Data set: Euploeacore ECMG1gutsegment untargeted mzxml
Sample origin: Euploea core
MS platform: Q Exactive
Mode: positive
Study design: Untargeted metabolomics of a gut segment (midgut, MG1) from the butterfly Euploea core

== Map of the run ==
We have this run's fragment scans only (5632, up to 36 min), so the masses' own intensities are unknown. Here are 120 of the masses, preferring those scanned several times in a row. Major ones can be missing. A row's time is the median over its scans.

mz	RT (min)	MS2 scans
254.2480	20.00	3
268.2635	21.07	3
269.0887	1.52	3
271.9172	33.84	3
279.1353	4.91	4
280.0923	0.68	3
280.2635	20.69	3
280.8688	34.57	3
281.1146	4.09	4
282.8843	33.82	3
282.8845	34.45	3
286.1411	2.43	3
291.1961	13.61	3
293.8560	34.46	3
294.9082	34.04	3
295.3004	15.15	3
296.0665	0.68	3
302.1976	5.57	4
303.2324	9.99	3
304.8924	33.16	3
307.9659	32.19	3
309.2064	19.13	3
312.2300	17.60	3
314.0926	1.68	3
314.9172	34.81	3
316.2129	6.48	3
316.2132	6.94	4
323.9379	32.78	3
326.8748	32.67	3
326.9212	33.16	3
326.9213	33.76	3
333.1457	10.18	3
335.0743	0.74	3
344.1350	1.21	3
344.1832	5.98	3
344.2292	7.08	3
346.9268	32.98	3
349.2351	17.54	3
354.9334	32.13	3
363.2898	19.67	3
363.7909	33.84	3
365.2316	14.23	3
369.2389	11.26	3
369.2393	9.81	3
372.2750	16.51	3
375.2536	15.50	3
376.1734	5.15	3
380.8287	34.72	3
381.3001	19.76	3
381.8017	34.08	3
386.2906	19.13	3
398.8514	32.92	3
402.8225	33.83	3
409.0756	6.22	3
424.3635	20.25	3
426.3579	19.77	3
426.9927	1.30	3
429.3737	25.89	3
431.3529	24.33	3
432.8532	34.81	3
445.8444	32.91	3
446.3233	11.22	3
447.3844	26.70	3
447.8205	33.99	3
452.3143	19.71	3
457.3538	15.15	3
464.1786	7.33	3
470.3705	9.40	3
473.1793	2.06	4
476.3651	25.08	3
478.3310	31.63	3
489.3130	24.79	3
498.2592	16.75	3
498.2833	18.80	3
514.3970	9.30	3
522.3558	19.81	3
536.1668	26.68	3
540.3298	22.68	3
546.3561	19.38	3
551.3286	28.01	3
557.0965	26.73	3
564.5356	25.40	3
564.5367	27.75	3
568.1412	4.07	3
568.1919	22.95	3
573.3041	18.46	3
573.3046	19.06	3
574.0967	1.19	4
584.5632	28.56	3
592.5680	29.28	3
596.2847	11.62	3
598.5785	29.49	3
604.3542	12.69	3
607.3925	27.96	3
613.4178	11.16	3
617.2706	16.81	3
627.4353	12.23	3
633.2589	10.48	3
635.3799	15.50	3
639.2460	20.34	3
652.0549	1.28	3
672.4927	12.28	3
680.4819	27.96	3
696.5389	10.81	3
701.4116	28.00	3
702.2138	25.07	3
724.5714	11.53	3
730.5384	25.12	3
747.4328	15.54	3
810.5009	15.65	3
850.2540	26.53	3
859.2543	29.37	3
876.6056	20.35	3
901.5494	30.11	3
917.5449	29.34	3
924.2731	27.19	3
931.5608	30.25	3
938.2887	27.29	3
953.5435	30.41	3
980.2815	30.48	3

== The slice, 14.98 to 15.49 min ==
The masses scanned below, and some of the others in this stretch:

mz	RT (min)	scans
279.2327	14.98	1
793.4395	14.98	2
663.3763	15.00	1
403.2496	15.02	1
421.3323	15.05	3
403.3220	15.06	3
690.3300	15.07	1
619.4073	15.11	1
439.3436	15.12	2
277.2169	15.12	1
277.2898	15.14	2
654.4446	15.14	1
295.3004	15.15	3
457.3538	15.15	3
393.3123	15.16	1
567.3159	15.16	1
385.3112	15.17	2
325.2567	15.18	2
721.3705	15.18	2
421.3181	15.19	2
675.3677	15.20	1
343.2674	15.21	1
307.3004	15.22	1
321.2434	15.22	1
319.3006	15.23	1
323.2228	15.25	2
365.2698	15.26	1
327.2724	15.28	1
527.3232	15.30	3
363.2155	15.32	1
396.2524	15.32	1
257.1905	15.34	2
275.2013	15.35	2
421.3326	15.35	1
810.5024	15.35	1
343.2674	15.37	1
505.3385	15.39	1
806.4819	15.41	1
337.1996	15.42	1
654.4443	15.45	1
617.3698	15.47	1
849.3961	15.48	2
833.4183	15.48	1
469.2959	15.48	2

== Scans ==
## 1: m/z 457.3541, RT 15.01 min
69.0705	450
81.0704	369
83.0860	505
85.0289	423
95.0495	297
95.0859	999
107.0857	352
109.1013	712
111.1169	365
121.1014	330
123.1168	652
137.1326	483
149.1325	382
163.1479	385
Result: Ion formula probably C26H49O6+. A better scan would help confirm this. Confidence 0.71.
Peak formulas, by exact mass:
69.0705: C5H9+
81.0704: C6H9+
83.0860: C6H11+
85.0289: C4H5O2+
95.0495: C6H7O+
95.0859: C7H11+
107.0857: C8H11+
109.1013: C8H13+
111.1169: C8H15+
121.1014: C9H13+
123.1168: C9H15+
137.1326: C10H17+
149.1325: C11H17+
163.1479: C12H19+

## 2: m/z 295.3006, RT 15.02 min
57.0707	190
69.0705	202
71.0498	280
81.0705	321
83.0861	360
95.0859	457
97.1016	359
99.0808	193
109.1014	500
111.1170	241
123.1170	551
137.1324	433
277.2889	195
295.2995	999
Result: Composition C20H39O+; not identified further. Confidence 1.00.
Peak formulas, by exact mass:
57.0707: C4H9+
69.0705: C5H9+
71.0498: C4H7O+
81.0705: C6H9+
83.0861: C6H11+
95.0859: C7H11+
97.1016: C7H13+
99.0808: C6H11O+
109.1014: C8H13+
111.1170: C8H15+
123.1170: C9H15+
137.1324: C10H17+
277.2889: C20H37+
295.2995: C20H39O+ precursor

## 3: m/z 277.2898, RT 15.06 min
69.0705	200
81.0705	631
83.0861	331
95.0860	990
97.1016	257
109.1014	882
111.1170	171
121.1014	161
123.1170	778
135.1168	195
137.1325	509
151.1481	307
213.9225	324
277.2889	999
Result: Composition C20H37+; not identified further. Confidence 1.00.
Chance of each structure for C20H38O [M+H-H2O]+:
3,11,15-trimethyl-7-methylidenehexadec-2-en-1-ol, C=C(CCCC(C)=CCO)CCCC(C)CCCC(C)C (0.07)
3,7,11,15-tetramethylhexadec-1-yn-3-ol, C#CC(C)(O)CCCC(C)CCCC(C)CCCC(C)C (0.04)
2,6,11,15-tetramethylhexadeca-2,6-dien-8-ol, CC(C)=CCCC(C)=CC(O)CCC(C)CCCC(C)C (0.04)
other (0.85)
Peak formulas, by exact mass:
69.0705: C5H9+
81.0705: C6H9+
83.0861: C6H11+
95.0860: C7H11+
97.1016: C7H13+
109.1014: C8H13+
111.1170: C8H15+
121.1014: C9H13+
123.1170: C9H15+
135.1168: C10H15+
137.1325: C10H17+
151.1481: C11H19+
277.2889: C20H37+ precursor

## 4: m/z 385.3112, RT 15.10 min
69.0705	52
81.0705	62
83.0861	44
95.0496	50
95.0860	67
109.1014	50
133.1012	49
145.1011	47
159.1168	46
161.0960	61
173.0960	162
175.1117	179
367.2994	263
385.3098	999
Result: Composition C26H41O2+; not identified further. Confidence 0.92.
Peak formulas, by exact mass:
69.0705: C5H9+
81.0705: C6H9+
83.0861: C6H11+
95.0496: C6H7O+
95.0860: C7H11+
109.1014: C8H13+
133.1012: C10H13+
145.1011: C11H13+
159.1168: C12H15+
161.0960: C11H13O+
173.0960: C12H13O+
175.1117: C12H15O+
367.2994: C26H39O+
385.3098: C26H41O2+ precursor

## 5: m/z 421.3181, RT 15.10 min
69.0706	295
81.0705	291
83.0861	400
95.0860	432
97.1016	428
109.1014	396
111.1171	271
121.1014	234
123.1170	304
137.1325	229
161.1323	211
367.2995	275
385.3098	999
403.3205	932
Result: Fragments with one fitting formula: 161.1323 C12H17+, 137.1325 C10H17+, 123.1170 C9H15+, 121.1014 C9H13+, 111.1171 C8H15+, 109.1014 C8H13+, 97.1016 C7H13+, 95.0860 C7H11+, 83.0861 C6H11+, 81.0705 C6H9+, 69.0706 C5H9+. No confident formula. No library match.

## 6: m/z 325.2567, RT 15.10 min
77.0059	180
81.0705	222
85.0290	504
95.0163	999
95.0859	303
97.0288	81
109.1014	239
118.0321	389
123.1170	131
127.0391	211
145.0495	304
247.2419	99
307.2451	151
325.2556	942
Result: Losses from the precursor: H2O to 307.2451. Fragments with one fitting formula: 123.1170 C9H15+, 109.1014 C8H13+, 97.0288 C5H5O2+, 95.0859 C7H11+, 85.0290 C4H5O2+, 81.0705 C6H9+. No confident formula. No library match.

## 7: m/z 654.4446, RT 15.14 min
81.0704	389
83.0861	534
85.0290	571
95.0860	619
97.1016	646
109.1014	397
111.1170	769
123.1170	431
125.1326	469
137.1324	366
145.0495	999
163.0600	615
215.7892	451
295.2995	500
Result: C32H64NO12+; most likely C32H60O12 as [M+NH4]+. No structure assigned. Confidence 0.97.
Peak formulas, by exact mass:
81.0704: C6H9+
83.0861: C6H11+
85.0290: C4H5O2+
95.0860: C7H11+
97.1016: C7H13+
109.1014: C8H13+
111.1170: C8H15+
123.1170: C9H15+
125.1326: C9H17+
137.1324: C10H17+
145.0495: C6H9O4+
163.0600: C6H11O5+
295.2995: C20H39O+

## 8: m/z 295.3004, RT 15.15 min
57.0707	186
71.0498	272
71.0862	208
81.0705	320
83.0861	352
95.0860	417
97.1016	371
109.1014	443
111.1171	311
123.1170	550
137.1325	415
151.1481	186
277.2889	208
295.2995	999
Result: Composition C20H39O+; not identified further. Confidence 1.00.
Peak formulas, by exact mass:
57.0707: C4H9+
71.0498: C4H7O+
71.0862: C5H11+
81.0705: C6H9+
83.0861: C6H11+
95.0860: C7H11+
97.1016: C7H13+
109.1014: C8H13+
111.1171: C8H15+
123.1170: C9H15+
137.1325: C10H17+
151.1481: C11H19+
277.2889: C20H37+
295.2995: C20H39O+ precursor

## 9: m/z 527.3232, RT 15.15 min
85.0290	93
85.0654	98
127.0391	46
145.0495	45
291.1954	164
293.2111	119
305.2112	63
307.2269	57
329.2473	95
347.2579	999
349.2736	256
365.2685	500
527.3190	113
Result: Ion formula probably C28H47O9+. Confidence 0.57.
Peak formulas, by exact mass:
85.0290: C4H5O2+
85.0654: C5H9O+
127.0391: C6H7O3+
145.0495: C6H9O4+
291.1954: C18H27O3+
293.2111: C18H29O3+
305.2112: C19H29O3+
307.2269: C19H31O3+
329.2473: C22H33O2+
347.2579: C22H35O3+
349.2736: C22H37O3+
365.2685: C22H37O4+
527.3190: C28H47O9+ precursor

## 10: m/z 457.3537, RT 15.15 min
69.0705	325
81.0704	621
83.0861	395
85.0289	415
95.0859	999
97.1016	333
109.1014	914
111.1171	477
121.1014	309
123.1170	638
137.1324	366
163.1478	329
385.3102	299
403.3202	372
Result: Ion formula probably C26H49O6+. Confidence 0.76.
Peak formulas, by exact mass:
69.0705: C5H9+
81.0704: C6H9+
83.0861: C6H11+
85.0289: C4H5O2+
95.0859: C7H11+
97.1016: C7H13+
109.1014: C8H13+
111.1171: C8H15+
121.1014: C9H13+
123.1170: C9H15+
137.1324: C10H17+
163.1478: C12H19+
385.3102: C26H41O2+
403.3202: C26H43O3+

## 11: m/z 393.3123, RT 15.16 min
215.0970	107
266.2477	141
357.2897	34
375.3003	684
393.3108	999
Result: Composition C23H41N2O3+; not identified further. Confidence 0.99.
Peak formulas, by exact mass:
266.2477: C17H32NO+
357.2897: C23H37N2O+
375.3003: C23H39N2O2+
393.3108: C23H41N2O3+ precursor

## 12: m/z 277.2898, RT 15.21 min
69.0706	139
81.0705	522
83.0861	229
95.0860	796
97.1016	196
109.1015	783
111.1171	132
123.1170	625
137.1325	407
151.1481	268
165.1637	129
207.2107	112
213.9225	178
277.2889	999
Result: Composition C20H37+; not identified further. Confidence 1.00.
Chance of each structure for C20H38O [M+H-H2O]+:
3,11,15-trimethyl-7-methylidenehexadec-2-en-1-ol, C=C(CCCC(C)=CCO)CCCC(C)CCCC(C)C (0.07)
3,7,11,15-tetramethylhexadec-1-yn-3-ol, C#CC(C)(O)CCCC(C)CCCC(C)CCCC(C)C (0.04)
2,6,11,15-tetramethylhexadeca-2,6-dien-8-ol, CC(C)=CCCC(C)=CC(O)CCC(C)CCCC(C)C (0.04)
other (0.85)
Peak formulas, by exact mass:
69.0706: C5H9+
81.0705: C6H9+
83.0861: C6H11+
95.0860: C7H11+
97.1016: C7H13+
109.1015: C8H13+
111.1171: C8H15+
123.1170: C9H15+
137.1325: C10H17+
151.1481: C11H19+
165.1637: C12H21+
207.2107: C15H27+
277.2889: C20H37+ precursor

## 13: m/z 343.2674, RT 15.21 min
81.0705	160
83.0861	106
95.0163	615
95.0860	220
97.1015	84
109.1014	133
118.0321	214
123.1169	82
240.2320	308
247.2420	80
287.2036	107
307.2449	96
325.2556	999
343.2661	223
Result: C20H39O2S+; most likely C20H38O2S as [M+H]+. No structure assigned. Confidence 0.74.
Chance of each structure for C20H38O2S [M+H]+:
CCCCCC=CCC=CCCCCCCCCS(=O)CCO (in silico) (0.18)
other (0.82)
Peak formulas, by exact mass:
81.0705: C6H9+
83.0861: C6H11+
95.0163: C2H7O2S+
95.0860: C7H11+
97.1015: C7H13+
109.1014: C8H13+
123.1169: C9H15+
247.2420: C18H31+
287.2036: C16H31O2S+
307.2449: C20H35S+
325.2556: C20H37OS+
343.2661: C20H39O2S+ precursor

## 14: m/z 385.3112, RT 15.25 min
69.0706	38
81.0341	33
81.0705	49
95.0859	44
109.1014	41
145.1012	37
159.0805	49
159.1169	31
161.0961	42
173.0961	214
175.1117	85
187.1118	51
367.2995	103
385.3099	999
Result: Composition C26H41O2+; not identified further. Confidence 0.92.
Peak formulas, by exact mass:
69.0706: C5H9+
81.0341: C5H5O+
81.0705: C6H9+
95.0859: C7H11+
109.1014: C8H13+
145.1012: C11H13+
159.0805: C11H11O+
159.1169: C12H15+
161.0961: C11H13O+
173.0961: C12H13O+
175.1117: C12H15O+
187.1118: C13H15O+
367.2995: C26H39O+
385.3099: C26H41O2+ precursor

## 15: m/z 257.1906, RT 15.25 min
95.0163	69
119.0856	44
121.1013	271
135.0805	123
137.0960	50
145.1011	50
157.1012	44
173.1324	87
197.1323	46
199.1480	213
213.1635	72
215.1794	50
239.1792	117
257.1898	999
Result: Composition C18H25O+; not identified further. Confidence 1.00. Likely class: Prenol lipids.
Peak formulas, by exact mass:
119.0856: C9H11+
121.1013: C9H13+
135.0805: C9H11O+
137.0960: C9H13O+
145.1011: C11H13+
157.1012: C12H13+
173.1324: C13H17+
197.1323: C15H17+
199.1480: C15H19+
213.1635: C16H21+
215.1794: C16H23+
239.1792: C18H23+
257.1898: C18H25O+ precursor

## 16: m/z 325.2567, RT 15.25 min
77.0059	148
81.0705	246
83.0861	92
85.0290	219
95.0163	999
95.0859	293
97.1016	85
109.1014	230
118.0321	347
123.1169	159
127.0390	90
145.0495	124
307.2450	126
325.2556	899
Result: Ion formula probably C20H37OS+. This ion alone may not settle the call.

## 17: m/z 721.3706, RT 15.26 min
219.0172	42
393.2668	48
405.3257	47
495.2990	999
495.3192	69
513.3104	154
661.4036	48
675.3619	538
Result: Formula candidates: C40H53N2O10+ 0.44. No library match.

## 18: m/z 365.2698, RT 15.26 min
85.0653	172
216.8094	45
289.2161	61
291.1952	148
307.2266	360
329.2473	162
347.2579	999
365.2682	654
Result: Composition C22H37O4+; not identified further. Confidence 0.99.
Peak formulas, by exact mass:
85.0653: C5H9O+
289.2161: C19H29O2+
291.1952: C18H27O3+
307.2266: C19H31O3+
329.2473: C22H33O2+
347.2579: C22H35O3+
365.2682: C22H37O4+ precursor

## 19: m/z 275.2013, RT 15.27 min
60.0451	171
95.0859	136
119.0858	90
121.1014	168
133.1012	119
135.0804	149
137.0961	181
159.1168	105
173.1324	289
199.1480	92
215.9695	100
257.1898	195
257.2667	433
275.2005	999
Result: Composition C18H27O2+; not identified further. Confidence 0.99.
Chance of each structure for C18H26O2 [M+H]+:
CC(=O)C=CC=C(C)C=CC1=C(C)C(O)CCC1(C)C (0.08)
CC(=O)C=CC=C(C)C=CC1C(C)=CC(O)CC1(C)C (0.06)
CC(=O)C=CC=C(C)C=CC12OC1(C)CCCC2(C)C (0.04)
other (0.82)
Peak formulas, by exact mass:
95.0859: C7H11+
119.0858: C9H11+
121.1014: C9H13+
133.1012: C10H13+
135.0804: C9H11O+
137.0961: C9H13O+
159.1168: C12H15+
173.1324: C13H17+
199.1480: C15H19+
257.1898: C18H25O+
275.2005: C18H27O2+ precursor

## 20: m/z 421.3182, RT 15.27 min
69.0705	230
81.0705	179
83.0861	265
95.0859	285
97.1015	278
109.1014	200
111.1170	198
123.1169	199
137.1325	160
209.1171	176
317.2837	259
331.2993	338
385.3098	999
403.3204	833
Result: Fragments with one fitting formula: 137.1325 C10H17+, 123.1169 C9H15+, 111.1170 C8H15+, 109.1014 C8H13+, 97.1015 C7H13+, 95.0859 C7H11+, 83.0861 C6H11+, 81.0705 C6H9+, 69.0705 C5H9+. No confident formula. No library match.

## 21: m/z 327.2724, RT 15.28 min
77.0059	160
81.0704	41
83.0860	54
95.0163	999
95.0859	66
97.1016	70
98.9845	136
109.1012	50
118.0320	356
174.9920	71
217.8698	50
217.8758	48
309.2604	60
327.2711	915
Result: Fragments with one fitting formula: 109.1012 C8H13+, 97.1016 C7H13+, 95.0859 C7H11+, 83.0860 C6H11+. No confident formula. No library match.

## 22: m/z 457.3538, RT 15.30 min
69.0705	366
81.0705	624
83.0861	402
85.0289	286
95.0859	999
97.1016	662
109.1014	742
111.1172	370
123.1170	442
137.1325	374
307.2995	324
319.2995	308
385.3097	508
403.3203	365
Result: Ion formula probably C26H49O6+. Confidence 0.76.
Peak formulas, by exact mass:
69.0705: C5H9+
81.0705: C6H9+
83.0861: C6H11+
85.0289: C4H5O2+
95.0859: C7H11+
97.1016: C7H13+
109.1014: C8H13+
111.1172: C8H15+
123.1170: C9H15+
137.1325: C10H17+
307.2995: C21H39O+
319.2995: C22H39O+
385.3097: C26H41O2+
403.3203: C26H43O3+

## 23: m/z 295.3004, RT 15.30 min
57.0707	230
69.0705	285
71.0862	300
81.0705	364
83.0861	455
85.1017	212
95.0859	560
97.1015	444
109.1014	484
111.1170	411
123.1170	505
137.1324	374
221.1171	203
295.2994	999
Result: Composition C20H39O+; not identified further. Confidence 0.99.
Peak formulas, by exact mass:
57.0707: C4H9+
69.0705: C5H9+
71.0862: C5H11+
81.0705: C6H9+
83.0861: C6H11+
85.1017: C6H13+
95.0859: C7H11+
97.1015: C7H13+
109.1014: C8H13+
111.1170: C8H15+
123.1170: C9H15+
137.1324: C10H17+
295.2994: C20H39O+ precursor

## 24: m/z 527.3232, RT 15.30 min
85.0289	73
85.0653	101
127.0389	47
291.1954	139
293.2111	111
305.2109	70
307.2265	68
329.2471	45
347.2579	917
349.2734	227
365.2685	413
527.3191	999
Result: Ion formula probably C28H47O9+. Confidence 0.57.
Peak formulas, by exact mass:
85.0289: C4H5O2+
85.0653: C5H9O+
127.0389: C6H7O3+
291.1954: C18H27O3+
293.2111: C18H29O3+
305.2109: C19H29O3+
307.2265: C19H31O3+
329.2471: C22H33O2+
347.2579: C22H35O3+
349.2734: C22H37O3+
365.2685: C22H37O4+
527.3191: C28H47O9+ precursor

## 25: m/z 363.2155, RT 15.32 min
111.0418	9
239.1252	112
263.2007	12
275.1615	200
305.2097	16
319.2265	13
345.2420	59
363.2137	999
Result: Ion formula probably C19H32NaO5+. Confidence 0.73.
Chance of each structure for C19H32O5 [M+Na]+:
CCCC(=O)OCC1(CO)CC(=CCC(C(C)C)C(C)C)C(=O)O1 (0.23)
other (0.77)
Peak formulas, by exact mass:
111.0418: C4H8NaO2+
239.1252: C11H20NaO4+
263.2007: C17H27O2+
275.1615: C15H24NaO3+
305.2097: C17H30NaO3+
319.2265: C18H32NaO3+
363.2137: C19H32NaO5+ precursor

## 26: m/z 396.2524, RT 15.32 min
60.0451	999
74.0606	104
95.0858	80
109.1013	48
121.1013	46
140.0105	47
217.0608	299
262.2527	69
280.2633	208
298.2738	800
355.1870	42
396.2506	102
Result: C18H39NO6P+; most likely C18H38NO6P as [M+H]+. No structure assigned. Confidence 0.76.
Peak formulas, by exact mass:
60.0451: C2H6NO+
74.0606: C3H8NO+
95.0858: C7H11+
109.1013: C8H13+
121.1013: C9H13+
140.0105: C2H7NO4P+
298.2738: C18H36NO2+
396.2506: C18H39NO6P+ precursor

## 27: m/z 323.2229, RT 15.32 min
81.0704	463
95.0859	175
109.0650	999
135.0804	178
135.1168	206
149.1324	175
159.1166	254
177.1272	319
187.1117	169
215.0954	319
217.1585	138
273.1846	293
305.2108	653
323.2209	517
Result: Formula candidates: C19H31O4+ 0.90. Under C19H31O4+: assigned ions: 305.2108 C19H29O3+, 273.1846 C18H25O2+, 217.1585 C15H21O+, 177.1272 C12H17O+, 159.1166 C12H15+, 149.1324 C11H17+, 135.1168 C10H15+, 135.0804 C9H11O+, 109.0650 C7H9O+, 95.0859 C7H11+, 81.0704 C6H9+. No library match. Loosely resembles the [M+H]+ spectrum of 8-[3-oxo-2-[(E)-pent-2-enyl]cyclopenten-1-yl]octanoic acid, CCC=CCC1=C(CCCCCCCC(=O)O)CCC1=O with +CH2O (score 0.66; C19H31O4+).

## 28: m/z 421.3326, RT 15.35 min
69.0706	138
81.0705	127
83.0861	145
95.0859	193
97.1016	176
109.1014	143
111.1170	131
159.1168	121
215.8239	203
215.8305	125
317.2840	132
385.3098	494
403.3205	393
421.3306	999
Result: Ion formula probably C26H45O4+. Confidence 0.85.
Peak formulas, by exact mass:
69.0706: C5H9+
81.0705: C6H9+
83.0861: C6H11+
95.0859: C7H11+
97.1016: C7H13+
109.1014: C8H13+
111.1170: C8H15+
159.1168: C12H15+
317.2840: C22H37O+
385.3098: C26H41O2+
403.3205: C26H43O3+
421.3306: C26H45O4+ precursor

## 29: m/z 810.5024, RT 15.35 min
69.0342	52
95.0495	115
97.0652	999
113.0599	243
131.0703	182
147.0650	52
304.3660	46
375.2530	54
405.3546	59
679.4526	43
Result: Tentatively COC1CC(OC2CCC3(C)C(CCC4C3CCC3(C)C(C5=CC(=O)OC5)CCC43O)C2)OC(C)C1OC1CC(O)C(OC2CC(O)C(OC)C(C)O2)C(C)O1 or a related isomer (C43H68O13, [M+NH4]+). Confidence 0.51. Likely class: Steroids and steroid derivatives.
Chance of each structure for C43H68O13 [M+NH4]+:
COC1CC(OC2CCC3(C)C(CCC4C3CCC3(C)C(C5=CC(=O)OC5)CCC43O)C2)OC(C)C1OC1CC(O)C(OC2CC(O)C(OC)C(C)O2)C(C)O1 (0.08)
COC1CC(OC2C(C)OC(OC3C(O)CC(OC4CCC5(C)C(CCC6C5CCC5(C)C(C7=CC(=O)OC7)CCC65O)C4)OC3C)CC2OC)OC(C)C1O (0.07)
CC1OC(OC2C(O)CC(OC3C(O)CC(OC4CCC5(C)C(CCC6(C)C5CC(O)C5(C)C(C7=CC(=O)OC7)CCC65C)C4)OC3C)OC2C)CC(O)C1O (0.06)
C=C1C=C(C2CCC3(O)C4CCC5CC(OC6CC(O)C(OC7CC(O)C(OC8CC(O)C(OC)C(C)O8)C(C)O7)C(C)O6)CCC5(C)C4CC(O)C23C)CO1 (0.03)
other (0.76)
Peak formulas, by exact mass:
69.0342: C4H5O+
95.0495: C6H7O+
97.0652: C6H9O+
113.0599: C6H9O2+
131.0703: C6H11O3+
147.0650: C6H11O4+
375.2530: C23H35O4+

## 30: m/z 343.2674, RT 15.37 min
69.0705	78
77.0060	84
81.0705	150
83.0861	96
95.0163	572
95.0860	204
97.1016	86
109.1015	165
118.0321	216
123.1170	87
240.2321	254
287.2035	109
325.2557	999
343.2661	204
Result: C20H39O2S+; most likely C20H38O2S as [M+H]+. No structure assigned. Confidence 0.74.
Chance of each structure for C20H38O2S [M+H]+:
CCCCCC=CCC=CCCCCCCCCS(=O)CCO (in silico) (0.18)
other (0.82)
Peak formulas, by exact mass:
69.0705: C5H9+
77.0060: C2H5OS+
81.0705: C6H9+
83.0861: C6H11+
95.0163: C2H7O2S+
95.0860: C7H11+
97.1016: C7H13+
109.1015: C8H13+
123.1170: C9H15+
287.2035: C16H31O2S+
325.2557: C20H37OS+
343.2661: C20H39O2S+ precursor

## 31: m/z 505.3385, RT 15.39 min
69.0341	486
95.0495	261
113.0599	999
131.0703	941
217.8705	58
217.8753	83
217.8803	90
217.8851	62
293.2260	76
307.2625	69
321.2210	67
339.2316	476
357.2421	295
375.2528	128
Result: Fragments with one fitting formula: 113.0599 C6H9O2+, 95.0495 C6H7O+, 69.0341 C4H5O+. Formula candidates: C27H45N4O5+ 0.11. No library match.

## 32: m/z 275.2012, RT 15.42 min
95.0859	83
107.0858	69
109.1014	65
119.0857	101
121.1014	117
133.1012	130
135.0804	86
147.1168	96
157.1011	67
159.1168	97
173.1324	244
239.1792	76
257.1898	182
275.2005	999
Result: Composition C18H27O2+; not identified further. Confidence 1.00. Likely class: Prenol lipids.
Peak formulas, by exact mass:
95.0859: C7H11+
107.0858: C8H11+
109.1014: C8H13+
119.0857: C9H11+
121.1014: C9H13+
133.1012: C10H13+
135.0804: C9H11O+
147.1168: C11H15+
157.1011: C12H13+
159.1168: C12H15+
173.1324: C13H17+
239.1792: C18H23+
257.1898: C18H25O+
275.2005: C18H27O2+ precursor

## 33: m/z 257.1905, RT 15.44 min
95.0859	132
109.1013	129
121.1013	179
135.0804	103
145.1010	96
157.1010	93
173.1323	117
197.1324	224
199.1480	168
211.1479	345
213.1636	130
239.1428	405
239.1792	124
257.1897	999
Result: Composition C18H25O+; not identified further. Confidence 0.99.
Peak formulas, by exact mass:
95.0859: C7H11+
109.1013: C8H13+
121.1013: C9H13+
135.0804: C9H11O+
145.1010: C11H13+
157.1010: C12H13+
173.1323: C13H17+
197.1324: C15H17+
199.1480: C15H19+
211.1479: C16H19+
213.1636: C16H21+
239.1792: C18H23+
257.1897: C18H25O+ precursor

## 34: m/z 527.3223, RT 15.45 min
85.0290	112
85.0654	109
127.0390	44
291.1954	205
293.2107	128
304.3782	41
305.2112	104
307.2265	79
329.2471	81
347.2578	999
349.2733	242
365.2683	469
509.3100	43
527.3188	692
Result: Losses from the precursor: C6H10O5 to 365.2683, C6H12O6 to 347.2578. Formula candidates: C28H47O9+ 0.85. Under C28H47O9+: peaks explained: 509.3100 C28H45O8+, 365.2683 C22H37O4+, 349.2733 C22H37O3+, 347.2578 C22H35O3+, 329.2471 C22H33O2+, 307.2265 C19H31O3+, 305.2112 C19H29O3+, 293.2107 C18H29O3+, 291.1954 C18H27O3+, 127.0390 C6H7O3+, 85.0654 C5H9O+, 85.0290 C4H5O2+. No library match.

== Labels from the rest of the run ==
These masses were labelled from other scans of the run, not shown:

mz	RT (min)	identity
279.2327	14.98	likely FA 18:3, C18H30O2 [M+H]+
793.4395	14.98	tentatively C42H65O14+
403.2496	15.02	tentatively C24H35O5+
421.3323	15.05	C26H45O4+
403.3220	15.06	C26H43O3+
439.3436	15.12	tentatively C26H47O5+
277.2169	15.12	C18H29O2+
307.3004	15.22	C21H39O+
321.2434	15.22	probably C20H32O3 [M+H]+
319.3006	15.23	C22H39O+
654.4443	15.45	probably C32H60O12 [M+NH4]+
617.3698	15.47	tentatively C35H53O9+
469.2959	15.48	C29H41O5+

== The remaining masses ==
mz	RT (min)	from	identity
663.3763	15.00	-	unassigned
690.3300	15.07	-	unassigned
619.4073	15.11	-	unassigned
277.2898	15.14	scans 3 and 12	C20H37+
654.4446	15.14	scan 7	probably C32H60O12 [M+NH4]+
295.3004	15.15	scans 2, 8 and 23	C20H39O+
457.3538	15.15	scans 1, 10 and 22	tentatively C26H49O6+
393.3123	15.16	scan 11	C23H41N2O3+
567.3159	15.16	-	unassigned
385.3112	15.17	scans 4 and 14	C26H41O2+
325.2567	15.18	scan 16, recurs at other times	tentatively C20H37OS+ (perhaps background, or a peak's tail)
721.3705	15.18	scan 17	unassigned
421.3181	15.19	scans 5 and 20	unassigned
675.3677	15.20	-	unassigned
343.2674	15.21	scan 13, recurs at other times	probably C20H38O2S [M+H]+ (perhaps background, or a peak's tail)
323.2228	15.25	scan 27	unassigned
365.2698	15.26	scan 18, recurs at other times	C22H37O4+ (perhaps background, or a peak's tail)
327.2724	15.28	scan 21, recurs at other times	unassigned (perhaps background, or a peak's tail)
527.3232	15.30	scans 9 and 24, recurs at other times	tentatively C28H47O9+ (perhaps background, or a peak's tail)
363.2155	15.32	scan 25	tentatively C19H32NaO5+
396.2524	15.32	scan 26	probably C18H38NO6P [M+H]+
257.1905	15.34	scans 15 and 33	C18H25O+
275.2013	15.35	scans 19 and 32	C18H27O2+
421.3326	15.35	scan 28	tentatively C26H45O4+
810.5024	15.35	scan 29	tentatively COC1CC(OC2CCC3(C)C(CCC4C3CCC3(C)C(C5=CC(=O)OC5)CCC43O)C2)OC(C)C1OC1CC(O)C(OC2CC(O)C(OC)C(C)O2)C(C)O1 or an isomer, C43H68O13 [M+NH4]+
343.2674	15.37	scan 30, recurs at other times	probably C20H38O2S [M+H]+ (perhaps background, or a peak's tail)
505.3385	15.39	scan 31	unassigned
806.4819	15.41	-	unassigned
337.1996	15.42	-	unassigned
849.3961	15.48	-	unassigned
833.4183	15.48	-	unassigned